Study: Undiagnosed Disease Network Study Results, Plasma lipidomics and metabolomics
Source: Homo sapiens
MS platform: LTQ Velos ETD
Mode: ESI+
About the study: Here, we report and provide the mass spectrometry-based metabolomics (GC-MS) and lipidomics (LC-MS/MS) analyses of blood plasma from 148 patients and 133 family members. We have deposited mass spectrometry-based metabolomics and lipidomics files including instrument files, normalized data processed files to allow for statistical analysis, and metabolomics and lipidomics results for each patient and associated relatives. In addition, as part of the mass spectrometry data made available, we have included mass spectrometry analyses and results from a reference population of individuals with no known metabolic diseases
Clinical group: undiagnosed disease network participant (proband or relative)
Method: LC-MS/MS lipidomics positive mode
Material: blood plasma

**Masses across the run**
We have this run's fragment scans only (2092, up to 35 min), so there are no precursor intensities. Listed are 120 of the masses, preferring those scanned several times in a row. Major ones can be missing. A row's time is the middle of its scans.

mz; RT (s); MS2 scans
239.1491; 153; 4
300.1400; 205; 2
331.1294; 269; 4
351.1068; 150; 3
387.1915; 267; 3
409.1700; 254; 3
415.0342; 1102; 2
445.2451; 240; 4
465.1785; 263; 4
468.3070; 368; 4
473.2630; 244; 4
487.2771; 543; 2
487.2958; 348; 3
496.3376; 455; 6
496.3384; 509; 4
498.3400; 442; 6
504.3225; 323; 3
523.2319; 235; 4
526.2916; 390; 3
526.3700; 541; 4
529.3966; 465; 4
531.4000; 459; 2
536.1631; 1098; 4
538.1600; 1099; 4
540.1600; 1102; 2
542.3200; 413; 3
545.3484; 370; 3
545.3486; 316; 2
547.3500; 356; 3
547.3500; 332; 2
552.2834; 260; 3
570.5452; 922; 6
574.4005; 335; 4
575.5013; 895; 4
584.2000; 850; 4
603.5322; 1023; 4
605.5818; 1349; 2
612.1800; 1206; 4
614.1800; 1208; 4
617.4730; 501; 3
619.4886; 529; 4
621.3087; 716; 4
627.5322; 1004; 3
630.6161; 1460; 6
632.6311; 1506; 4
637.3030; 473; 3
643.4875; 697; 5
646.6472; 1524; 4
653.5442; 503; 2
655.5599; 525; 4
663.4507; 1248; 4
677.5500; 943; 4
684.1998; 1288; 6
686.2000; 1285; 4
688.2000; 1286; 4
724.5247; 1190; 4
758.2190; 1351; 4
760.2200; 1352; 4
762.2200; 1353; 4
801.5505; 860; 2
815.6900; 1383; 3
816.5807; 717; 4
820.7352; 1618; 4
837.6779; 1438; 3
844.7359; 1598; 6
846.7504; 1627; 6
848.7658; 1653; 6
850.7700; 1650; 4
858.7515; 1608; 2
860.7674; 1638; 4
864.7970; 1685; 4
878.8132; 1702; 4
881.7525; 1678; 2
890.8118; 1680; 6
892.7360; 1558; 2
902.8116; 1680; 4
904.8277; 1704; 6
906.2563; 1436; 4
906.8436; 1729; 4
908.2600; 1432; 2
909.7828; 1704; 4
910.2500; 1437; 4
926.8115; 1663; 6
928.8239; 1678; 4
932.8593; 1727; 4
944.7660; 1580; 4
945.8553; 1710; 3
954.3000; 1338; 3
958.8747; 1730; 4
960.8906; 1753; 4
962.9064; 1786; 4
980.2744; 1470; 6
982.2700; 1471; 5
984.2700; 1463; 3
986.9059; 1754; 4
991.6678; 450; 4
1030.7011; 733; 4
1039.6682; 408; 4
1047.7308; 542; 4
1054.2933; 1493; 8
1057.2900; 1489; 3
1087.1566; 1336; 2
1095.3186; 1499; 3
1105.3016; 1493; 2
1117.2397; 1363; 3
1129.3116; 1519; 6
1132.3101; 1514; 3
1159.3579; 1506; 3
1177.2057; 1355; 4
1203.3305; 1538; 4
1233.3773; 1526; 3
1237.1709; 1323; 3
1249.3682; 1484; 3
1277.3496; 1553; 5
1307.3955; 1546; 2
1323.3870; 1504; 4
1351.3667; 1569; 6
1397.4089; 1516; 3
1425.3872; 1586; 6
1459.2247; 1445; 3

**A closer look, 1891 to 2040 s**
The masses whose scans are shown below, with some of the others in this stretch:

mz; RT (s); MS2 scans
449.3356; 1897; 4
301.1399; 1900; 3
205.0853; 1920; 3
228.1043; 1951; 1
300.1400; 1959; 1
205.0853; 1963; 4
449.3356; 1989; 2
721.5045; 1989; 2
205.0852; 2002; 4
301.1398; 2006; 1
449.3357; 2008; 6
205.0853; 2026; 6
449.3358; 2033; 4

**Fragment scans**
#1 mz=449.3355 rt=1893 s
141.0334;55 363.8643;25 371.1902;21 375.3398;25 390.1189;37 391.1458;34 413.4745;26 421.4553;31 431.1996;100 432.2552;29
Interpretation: Ion formula probably C26H45N2O4+. A better scan would help confirm this. Much of the strong signal is not assigned to this ion.

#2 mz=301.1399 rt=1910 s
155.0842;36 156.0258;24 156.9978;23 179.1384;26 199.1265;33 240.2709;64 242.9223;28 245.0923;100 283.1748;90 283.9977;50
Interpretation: Ion formula probably C16H22NaO4+. A better scan would help confirm this.

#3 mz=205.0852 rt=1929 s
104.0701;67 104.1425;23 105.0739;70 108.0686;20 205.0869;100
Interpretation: Ion formula probably C12H13O3+. A better scan would help confirm this.

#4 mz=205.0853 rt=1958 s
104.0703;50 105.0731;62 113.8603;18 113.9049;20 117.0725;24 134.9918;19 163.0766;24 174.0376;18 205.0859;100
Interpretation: Ion formula probably C12H13O3+. A better scan would help confirm this.

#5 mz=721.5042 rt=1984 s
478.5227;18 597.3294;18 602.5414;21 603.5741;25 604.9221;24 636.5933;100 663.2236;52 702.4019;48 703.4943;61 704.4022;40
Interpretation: Losses from the precursor: H2O to 703.4943.

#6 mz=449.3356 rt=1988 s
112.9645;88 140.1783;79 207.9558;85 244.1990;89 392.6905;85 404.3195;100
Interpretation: Ion formula probably C26H45N2O4+. A better scan would help confirm this.

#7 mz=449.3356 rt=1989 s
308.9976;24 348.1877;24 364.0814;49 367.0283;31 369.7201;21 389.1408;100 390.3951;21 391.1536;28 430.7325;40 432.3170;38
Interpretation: Ion formula probably C26H45N2O4+. A better scan would help confirm this. Much of the strong signal is not assigned to this ion.

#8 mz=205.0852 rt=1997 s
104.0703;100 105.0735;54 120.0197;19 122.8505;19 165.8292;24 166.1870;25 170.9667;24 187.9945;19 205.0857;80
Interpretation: The ion is C12H13O3+. A better scan would help confirm this.

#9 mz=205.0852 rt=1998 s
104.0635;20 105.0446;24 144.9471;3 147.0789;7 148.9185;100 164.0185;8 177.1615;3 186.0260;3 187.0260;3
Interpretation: The ion is C12H13O3+. A better scan would help confirm this. Much of the strong signal is not assigned to this ion.

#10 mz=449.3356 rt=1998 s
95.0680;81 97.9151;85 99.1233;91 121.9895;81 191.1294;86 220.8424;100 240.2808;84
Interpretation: Ion formula probably C26H45N2O4+. A better scan would help confirm this.

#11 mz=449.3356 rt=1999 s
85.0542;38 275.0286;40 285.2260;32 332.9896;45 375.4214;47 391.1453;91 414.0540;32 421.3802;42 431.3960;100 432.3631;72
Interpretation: Ion formula probably C26H45N2O4+. A better scan would help confirm this. Much of the strong signal is not assigned to this ion.

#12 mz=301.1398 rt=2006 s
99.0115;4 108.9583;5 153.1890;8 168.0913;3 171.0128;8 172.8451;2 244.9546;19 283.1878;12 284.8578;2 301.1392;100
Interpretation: Ion formula probably C16H22NaO4+. A better scan would help confirm this.

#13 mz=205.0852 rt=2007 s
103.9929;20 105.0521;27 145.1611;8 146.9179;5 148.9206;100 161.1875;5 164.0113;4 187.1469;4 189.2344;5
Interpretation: Ion formula probably C12H13O3+. A better scan would help confirm this. Much of the strong signal is not assigned to this ion.

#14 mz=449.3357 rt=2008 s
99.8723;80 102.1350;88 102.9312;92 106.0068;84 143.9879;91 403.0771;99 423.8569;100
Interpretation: Ion formula probably C26H45N2O4+. A better scan would help confirm this.

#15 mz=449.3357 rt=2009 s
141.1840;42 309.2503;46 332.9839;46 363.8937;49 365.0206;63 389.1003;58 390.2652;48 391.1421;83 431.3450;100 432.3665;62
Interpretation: Losses from the precursor: C3H9N to 390.2652.

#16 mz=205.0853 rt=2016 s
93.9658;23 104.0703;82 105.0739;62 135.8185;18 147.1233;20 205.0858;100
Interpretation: Ion formula probably C12H13O3+. A better scan would help confirm this.

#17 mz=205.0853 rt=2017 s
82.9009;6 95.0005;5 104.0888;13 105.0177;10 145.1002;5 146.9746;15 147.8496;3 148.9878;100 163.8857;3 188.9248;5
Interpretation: Ion formula probably C12H13O3+. A better scan would help confirm this. Much of the strong signal is not assigned to this ion.

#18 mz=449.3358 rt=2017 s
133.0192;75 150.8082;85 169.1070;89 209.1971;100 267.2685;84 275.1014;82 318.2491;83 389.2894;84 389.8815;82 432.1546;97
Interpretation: Ion formula probably C26H45N2O4+. A better scan would help confirm this.

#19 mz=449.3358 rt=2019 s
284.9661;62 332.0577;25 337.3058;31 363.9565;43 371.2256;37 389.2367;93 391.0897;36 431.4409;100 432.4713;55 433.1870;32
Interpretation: Ion formula probably C26H45N2O4+. A better scan would help confirm this. Much of the strong signal is not assigned to this ion.

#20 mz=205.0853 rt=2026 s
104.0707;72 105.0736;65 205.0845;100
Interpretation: Ion formula probably C12H13O3+. A better scan would help confirm this.

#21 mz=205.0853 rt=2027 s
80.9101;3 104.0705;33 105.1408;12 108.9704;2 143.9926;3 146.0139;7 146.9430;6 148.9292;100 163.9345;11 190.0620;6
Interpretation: Ion formula probably C12H13O3+. A better scan would help confirm this. Much of the strong signal is not assigned to this ion.

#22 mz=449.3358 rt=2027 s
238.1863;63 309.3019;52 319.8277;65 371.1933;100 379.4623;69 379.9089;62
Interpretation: Ion formula probably C26H45N2O4+. A better scan would help confirm this.

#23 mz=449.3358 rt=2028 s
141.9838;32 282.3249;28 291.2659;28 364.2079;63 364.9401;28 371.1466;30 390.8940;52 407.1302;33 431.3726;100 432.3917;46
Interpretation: Ion formula probably C26H45N2O4+. A better scan would help confirm this. Much of the strong signal is not assigned to this ion.

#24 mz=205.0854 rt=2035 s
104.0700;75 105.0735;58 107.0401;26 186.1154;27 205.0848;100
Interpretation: Ion formula probably C12H13O3+. A better scan would help confirm this.

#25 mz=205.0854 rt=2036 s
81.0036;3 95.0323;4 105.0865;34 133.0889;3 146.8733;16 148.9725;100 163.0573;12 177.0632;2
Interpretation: Ion formula probably C12H13O3+. A better scan would help confirm this. Much of the strong signal is not assigned to this ion.

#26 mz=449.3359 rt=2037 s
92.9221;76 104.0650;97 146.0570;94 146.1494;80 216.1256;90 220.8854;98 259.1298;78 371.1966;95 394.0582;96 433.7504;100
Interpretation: Ion formula probably C26H45N2O4+. A better scan would help confirm this.

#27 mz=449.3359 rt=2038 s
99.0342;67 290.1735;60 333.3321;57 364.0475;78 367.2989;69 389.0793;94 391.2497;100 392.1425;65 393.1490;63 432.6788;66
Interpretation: Ion formula probably C26H45N2O4+. A better scan would help confirm this.

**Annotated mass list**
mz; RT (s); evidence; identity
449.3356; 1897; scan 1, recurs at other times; tentatively C26H45N2O4+ (the spectrum may be mixed) (perhaps background, or a peak's tail)
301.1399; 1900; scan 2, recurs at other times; tentatively C16H22NaO4+ (perhaps background, or a peak's tail)
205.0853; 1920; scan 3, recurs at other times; tentatively C12H13O3+ (perhaps background, or a peak's tail)
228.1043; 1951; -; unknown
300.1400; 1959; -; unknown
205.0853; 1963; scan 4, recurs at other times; tentatively C12H13O3+ (perhaps background, or a peak's tail)
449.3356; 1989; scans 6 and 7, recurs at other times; tentatively C26H45N2O4+ (perhaps background, or a peak's tail)
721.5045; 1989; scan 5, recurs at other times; unknown (perhaps background, or a peak's tail)
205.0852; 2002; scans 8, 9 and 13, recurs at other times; probably C12H13O3+ (perhaps background, or a peak's tail)
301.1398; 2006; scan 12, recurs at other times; tentatively C16H22NaO4+ (perhaps background, or a peak's tail)
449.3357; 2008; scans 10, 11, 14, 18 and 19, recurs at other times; tentatively C26H45N2O4+ (perhaps background, or a peak's tail)
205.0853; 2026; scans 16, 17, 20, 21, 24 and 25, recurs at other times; tentatively C12H13O3+ (perhaps background, or a peak's tail)
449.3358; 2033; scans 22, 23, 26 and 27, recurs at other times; tentatively C26H45N2O4+ (perhaps background, or a peak's tail)